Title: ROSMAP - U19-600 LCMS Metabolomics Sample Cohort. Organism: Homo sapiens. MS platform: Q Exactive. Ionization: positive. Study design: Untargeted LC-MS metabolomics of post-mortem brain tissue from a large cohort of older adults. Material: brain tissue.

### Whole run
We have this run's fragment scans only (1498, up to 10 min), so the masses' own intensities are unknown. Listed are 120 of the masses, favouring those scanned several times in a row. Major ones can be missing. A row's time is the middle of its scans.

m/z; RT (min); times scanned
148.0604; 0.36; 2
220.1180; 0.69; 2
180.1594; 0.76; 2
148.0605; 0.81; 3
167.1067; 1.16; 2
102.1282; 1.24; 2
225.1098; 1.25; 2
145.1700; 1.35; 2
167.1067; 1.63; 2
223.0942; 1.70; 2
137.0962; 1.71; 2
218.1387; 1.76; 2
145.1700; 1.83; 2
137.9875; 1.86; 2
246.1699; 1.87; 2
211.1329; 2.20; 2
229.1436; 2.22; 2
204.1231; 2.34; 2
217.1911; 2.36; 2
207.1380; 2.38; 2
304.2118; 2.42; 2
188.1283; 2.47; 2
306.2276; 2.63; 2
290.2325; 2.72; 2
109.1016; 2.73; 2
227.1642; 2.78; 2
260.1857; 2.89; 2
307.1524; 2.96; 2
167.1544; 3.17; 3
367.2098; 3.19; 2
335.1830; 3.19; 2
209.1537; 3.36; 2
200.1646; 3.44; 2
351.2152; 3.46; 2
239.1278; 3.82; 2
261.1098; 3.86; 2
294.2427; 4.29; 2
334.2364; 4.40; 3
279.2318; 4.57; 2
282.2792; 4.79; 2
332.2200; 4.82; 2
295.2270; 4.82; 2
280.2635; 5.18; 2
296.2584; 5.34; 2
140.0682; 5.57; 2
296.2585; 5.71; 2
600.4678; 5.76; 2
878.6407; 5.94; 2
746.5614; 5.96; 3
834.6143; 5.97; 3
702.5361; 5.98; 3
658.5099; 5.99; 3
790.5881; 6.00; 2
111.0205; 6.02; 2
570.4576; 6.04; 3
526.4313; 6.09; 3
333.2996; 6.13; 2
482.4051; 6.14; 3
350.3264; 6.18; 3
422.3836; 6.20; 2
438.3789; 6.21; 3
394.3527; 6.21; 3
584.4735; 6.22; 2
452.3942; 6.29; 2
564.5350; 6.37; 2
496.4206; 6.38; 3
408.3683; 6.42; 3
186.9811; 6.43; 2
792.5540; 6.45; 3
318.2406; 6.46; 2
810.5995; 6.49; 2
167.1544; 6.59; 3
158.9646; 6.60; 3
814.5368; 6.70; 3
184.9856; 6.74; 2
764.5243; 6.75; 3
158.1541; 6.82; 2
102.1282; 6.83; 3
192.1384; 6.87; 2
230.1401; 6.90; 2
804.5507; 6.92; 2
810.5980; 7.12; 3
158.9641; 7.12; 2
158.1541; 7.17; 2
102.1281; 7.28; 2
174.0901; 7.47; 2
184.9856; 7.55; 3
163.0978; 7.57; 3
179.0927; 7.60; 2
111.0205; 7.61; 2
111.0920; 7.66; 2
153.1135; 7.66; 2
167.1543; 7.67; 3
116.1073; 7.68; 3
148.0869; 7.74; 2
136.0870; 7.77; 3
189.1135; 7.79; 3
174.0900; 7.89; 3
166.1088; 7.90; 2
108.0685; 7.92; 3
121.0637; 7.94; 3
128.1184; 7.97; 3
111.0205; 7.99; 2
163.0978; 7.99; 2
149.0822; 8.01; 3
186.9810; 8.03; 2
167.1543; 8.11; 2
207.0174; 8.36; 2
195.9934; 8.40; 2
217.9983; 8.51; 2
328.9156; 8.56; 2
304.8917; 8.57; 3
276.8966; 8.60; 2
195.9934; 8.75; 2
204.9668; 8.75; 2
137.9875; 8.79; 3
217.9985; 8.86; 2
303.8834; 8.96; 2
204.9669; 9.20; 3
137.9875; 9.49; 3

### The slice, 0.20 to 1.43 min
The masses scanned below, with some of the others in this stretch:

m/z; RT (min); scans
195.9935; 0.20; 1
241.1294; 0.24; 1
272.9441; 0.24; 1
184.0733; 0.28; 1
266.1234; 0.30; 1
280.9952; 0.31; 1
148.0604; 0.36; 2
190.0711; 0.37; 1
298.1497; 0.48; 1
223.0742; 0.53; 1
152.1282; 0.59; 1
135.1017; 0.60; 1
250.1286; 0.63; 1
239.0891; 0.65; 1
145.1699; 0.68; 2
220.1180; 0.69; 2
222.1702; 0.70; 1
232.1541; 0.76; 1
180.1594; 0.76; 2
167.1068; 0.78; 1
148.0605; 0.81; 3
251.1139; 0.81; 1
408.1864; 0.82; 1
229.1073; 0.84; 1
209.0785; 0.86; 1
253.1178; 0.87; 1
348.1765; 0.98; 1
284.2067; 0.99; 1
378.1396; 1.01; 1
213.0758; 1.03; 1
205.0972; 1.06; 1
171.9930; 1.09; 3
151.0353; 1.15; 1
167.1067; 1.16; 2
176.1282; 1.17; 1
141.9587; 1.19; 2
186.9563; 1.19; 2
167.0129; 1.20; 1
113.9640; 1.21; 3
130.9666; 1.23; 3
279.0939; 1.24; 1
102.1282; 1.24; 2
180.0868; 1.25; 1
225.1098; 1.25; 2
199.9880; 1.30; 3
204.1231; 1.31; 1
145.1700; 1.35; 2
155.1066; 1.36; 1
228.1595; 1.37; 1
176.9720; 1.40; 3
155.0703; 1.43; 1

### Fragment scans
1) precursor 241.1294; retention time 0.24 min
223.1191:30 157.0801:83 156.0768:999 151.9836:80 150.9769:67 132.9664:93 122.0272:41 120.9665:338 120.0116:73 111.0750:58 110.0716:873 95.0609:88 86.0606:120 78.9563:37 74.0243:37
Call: Likely Homocarnosine, NCCCC(=O)NC(Cc1cnc[nH]1)C(=O)O (C10H16N4O3, [M+H]+). (p = 0.89). Class: Peptidomimetics.
Chance of each structure for C10H16N4O3 [M+H]+:
- Homocarnosine, NCCCC(=O)NC(Cc1cnc[nH]1)C(=O)O: 89%
- none of these: 11%
Peak assignments:
- 86.0606 = C4H8NO+ from *C(=O)CCCN
- 95.0609 = C5H7N2+ (loss of C5H10N2O3)
- 110.0716 = C5H8N3+ histidine immonium
- 156.0768 = C6H10N3O2+ from *NC(Cc1cnc[nH]1)C(=O)O

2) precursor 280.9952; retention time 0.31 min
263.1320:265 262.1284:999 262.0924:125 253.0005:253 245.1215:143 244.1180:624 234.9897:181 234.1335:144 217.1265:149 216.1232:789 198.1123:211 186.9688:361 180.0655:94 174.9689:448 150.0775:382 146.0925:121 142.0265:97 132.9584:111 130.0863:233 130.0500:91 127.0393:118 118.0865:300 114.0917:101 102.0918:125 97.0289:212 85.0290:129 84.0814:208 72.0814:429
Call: Probably not a sample metabolite as such: iron adduct ion, FeC7H13O8+. (p = 0.77)

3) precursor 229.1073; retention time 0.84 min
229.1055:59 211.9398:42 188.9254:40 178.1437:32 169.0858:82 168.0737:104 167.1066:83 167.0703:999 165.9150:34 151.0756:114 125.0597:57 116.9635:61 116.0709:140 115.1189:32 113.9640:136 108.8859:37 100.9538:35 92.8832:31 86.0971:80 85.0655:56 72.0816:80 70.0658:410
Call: Small ions: 125.0597 C7H9O2+, 86.0971 C5H12N+, 85.0655 C5H9O+, 70.0658 C4H8N+. Often a marker: 70.0658 (proline immonium); isomers are possible. No confident formula. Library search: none.

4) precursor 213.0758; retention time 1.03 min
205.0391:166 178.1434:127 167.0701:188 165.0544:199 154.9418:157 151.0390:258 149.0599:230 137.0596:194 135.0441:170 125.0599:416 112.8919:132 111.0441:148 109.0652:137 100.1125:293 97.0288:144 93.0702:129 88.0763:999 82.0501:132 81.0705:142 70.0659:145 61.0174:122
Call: Precursor loses CH2O2 to 167.0701, CH2O2 + H2O to 149.0599. Small ions: 151.0390 C8H7O3+, 125.0599 C7H9O2+, 111.0441 C6H7O2+, 109.0652 C7H9O+, 97.0288 C5H5O2+, 93.0702 C7H9+, 81.0705 C6H9+. No confident formula. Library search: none.

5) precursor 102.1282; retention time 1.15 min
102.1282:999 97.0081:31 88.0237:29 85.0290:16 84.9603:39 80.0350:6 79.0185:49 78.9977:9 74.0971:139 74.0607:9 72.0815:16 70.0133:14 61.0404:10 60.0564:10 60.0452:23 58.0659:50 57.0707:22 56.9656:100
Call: Tentatively Triethylamine, CCN(CC)CC (C6H15N, [M+H]+).

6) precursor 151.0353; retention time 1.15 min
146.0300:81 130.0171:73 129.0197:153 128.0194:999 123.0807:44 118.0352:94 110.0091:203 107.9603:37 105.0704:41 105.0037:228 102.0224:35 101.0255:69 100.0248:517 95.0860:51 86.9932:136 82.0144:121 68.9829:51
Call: Probably not a sample metabolite as such: magnesium adduct ion, MgC5H7N2O2+. (p = 0.79)

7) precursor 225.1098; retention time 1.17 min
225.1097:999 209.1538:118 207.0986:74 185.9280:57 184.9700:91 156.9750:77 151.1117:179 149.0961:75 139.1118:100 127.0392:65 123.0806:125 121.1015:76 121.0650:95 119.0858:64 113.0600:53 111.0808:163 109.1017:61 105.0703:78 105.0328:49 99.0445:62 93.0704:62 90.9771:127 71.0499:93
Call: Best ion formula, uncertain: C10H18NaO4+. This spectrum alone may not be enough to confirm it. (p = 0.69).
Peak assignments:
- 71.0499 = C4H7O+ (loss of C6H11NaO3)
- 93.0704 = C7H9+
- 99.0445 = C5H7O2+ (loss of C5H11NaO2)
- 105.0703 = C8H9+
- 109.1017 = C8H13+ (loss of C2H5NaO4)
- 111.0808 = C7H11O+ (loss of C3H7NaO3)
- 113.0600 = C6H9O2+ (loss of C4H9NaO2)
- 119.0858 = C9H11+
- 121.0650 = C8H9O+
- 121.1015 = C9H13+
- 123.0806 = C8H11O+
- 127.0392 = C6H7O3+
- 139.1118 = C9H15O+ (loss of CH3NaO3)
- 149.0961 = C10H13O+
- 151.1117 = C10H15O+
- 225.1097 = C10H18NaO4+ precursor

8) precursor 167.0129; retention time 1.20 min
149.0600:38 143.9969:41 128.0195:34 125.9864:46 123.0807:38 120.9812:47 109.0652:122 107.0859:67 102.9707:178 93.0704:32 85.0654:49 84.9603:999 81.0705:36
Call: Probably not a sample metabolite as such: calcium adduct ion, CaC5H7N2O2+. (p = 0.54)

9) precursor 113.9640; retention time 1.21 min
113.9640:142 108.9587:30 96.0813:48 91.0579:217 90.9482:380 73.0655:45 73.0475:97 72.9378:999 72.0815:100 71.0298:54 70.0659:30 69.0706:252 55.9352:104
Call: Probably not a sample metabolite as such: iron adduct ion, FeC2H4NO+. (p = 0.97)

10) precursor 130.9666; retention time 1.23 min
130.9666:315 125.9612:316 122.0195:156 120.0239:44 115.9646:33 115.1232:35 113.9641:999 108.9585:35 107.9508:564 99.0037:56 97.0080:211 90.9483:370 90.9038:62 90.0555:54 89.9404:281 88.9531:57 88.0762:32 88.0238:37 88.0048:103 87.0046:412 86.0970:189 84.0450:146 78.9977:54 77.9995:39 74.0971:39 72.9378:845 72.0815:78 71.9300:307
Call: Probably not a sample metabolite as such: iron adduct ion, FeC2H5NO2+. (p = 0.97)

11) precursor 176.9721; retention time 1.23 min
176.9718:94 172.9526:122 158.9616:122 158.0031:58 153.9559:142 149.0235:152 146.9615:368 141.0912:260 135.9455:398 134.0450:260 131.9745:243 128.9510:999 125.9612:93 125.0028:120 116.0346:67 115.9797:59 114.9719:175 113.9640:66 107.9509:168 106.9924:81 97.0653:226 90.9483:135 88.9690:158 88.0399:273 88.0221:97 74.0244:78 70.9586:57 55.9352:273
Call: Likely inorganic or metal-containing ion. (p = 0.80)

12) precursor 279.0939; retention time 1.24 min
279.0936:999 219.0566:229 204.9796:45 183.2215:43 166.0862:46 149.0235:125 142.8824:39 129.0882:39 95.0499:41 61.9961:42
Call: Composition C18H16OP+; not identified further. This scan alone may not settle the call.

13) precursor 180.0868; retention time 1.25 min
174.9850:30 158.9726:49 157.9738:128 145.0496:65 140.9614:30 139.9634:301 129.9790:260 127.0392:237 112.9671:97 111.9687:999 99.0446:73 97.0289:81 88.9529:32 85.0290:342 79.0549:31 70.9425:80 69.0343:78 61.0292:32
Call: Best ion formula, uncertain: C6H14NO5+. Much of the strong signal is not assigned to this ion.

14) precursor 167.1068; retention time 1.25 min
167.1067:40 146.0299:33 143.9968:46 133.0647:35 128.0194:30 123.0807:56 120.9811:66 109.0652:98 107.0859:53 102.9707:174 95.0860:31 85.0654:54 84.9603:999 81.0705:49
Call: C10H15O2+; most likely C10H14O2 as [M+H]+. No structure assigned. Much of the strong signal is not assigned to this ion.

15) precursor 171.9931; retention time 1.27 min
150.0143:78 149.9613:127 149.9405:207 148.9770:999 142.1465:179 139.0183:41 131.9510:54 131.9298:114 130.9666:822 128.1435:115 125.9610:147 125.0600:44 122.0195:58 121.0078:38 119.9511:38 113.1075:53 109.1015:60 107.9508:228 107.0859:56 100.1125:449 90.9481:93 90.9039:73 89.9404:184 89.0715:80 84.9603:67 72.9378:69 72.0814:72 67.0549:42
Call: Likely inorganic or metal-containing ion. (p = 0.80)

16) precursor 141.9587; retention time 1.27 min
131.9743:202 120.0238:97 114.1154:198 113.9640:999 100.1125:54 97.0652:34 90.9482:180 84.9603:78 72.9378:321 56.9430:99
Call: Likely inorganic or metal-containing ion. (p = 0.80)

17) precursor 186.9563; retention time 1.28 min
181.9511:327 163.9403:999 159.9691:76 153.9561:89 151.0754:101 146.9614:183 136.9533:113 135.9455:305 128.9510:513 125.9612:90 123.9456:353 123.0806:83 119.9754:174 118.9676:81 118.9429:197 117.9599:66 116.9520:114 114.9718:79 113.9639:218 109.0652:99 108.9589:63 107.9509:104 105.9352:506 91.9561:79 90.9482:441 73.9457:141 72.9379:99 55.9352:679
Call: Likely inorganic or metal-containing ion. (p = 0.80)

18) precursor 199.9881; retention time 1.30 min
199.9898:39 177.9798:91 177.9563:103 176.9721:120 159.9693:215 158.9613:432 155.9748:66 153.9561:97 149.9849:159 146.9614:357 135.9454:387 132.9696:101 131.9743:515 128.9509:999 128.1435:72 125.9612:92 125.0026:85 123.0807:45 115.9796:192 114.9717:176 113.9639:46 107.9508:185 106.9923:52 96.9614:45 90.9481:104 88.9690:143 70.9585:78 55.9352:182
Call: Likely inorganic or metal-containing ion. (p = 0.80)

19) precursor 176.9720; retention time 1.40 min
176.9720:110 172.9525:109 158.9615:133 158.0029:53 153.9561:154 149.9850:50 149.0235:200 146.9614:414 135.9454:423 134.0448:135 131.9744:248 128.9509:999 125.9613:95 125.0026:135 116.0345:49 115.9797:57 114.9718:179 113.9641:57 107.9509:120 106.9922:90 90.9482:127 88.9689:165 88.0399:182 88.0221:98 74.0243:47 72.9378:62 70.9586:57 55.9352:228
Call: Likely inorganic or metal-containing ion. (p = 0.80)

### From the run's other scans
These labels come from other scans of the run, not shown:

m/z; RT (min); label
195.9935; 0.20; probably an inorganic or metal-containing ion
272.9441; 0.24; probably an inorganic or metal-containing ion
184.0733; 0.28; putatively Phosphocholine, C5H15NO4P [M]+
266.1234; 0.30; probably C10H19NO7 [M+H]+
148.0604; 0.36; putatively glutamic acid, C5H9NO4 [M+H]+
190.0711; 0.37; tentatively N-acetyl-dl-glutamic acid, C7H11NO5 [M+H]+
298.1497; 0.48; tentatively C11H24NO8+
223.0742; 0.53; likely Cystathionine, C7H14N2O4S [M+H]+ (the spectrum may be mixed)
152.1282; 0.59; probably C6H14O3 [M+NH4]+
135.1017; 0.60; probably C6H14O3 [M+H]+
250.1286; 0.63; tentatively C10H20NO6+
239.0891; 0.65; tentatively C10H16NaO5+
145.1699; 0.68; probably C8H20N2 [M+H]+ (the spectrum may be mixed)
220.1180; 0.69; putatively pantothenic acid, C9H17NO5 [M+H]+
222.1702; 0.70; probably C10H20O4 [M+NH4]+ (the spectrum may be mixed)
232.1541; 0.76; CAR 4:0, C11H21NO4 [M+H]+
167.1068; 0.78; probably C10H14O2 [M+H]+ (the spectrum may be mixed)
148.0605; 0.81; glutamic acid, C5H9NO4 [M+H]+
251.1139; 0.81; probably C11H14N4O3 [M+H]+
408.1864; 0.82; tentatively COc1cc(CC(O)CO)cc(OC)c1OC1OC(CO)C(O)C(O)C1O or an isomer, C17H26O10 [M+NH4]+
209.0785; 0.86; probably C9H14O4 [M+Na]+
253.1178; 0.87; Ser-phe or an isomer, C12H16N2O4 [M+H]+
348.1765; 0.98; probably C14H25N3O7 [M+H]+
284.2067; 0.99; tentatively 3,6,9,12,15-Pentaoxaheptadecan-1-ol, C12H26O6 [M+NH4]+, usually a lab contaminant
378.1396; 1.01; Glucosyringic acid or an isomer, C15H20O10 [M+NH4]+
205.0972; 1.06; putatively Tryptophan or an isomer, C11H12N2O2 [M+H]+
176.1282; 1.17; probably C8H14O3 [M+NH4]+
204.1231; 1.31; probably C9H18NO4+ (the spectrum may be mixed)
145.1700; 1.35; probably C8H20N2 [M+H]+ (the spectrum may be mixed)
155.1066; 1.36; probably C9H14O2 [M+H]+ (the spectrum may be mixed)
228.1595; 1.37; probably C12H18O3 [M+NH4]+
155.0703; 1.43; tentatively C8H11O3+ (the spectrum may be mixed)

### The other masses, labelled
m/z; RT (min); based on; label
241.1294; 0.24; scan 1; likely Homocarnosine, C10H16N4O3 [M+H]+
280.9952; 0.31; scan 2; probably an iron adduct ion
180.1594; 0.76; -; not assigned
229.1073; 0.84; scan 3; not assigned
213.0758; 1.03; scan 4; not assigned
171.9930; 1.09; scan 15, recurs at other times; probably an inorganic or metal-containing ion (perhaps background, or a peak's tail)
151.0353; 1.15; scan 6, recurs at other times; probably a magnesium adduct ion (perhaps background, or a peak's tail)
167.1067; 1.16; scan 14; probably C10H14O2 [M+H]+ (the spectrum may be mixed)
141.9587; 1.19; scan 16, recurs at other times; probably an inorganic or metal-containing ion (perhaps background, or a peak's tail)
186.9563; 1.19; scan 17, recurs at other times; probably an inorganic or metal-containing ion (perhaps background, or a peak's tail)
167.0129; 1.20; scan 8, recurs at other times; probably a calcium adduct ion (perhaps background, or a peak's tail)
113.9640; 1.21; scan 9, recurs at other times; probably an iron adduct ion (perhaps background, or a peak's tail)
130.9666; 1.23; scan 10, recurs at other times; probably an iron adduct ion (perhaps background, or a peak's tail)
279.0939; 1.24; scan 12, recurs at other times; probably C18H16OP+ (perhaps background, or a peak's tail)
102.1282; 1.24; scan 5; tentatively Triethylamine, C6H15N [M+H]+, usually a lab contaminant
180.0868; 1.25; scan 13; tentatively C6H14NO5+ (the spectrum may be mixed)
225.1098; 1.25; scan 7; tentatively C10H18NaO4+
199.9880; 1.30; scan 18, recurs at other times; probably an inorganic or metal-containing ion (perhaps background, or a peak's tail)
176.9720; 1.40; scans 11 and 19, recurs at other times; probably an inorganic or metal-containing ion (perhaps background, or a peak's tail)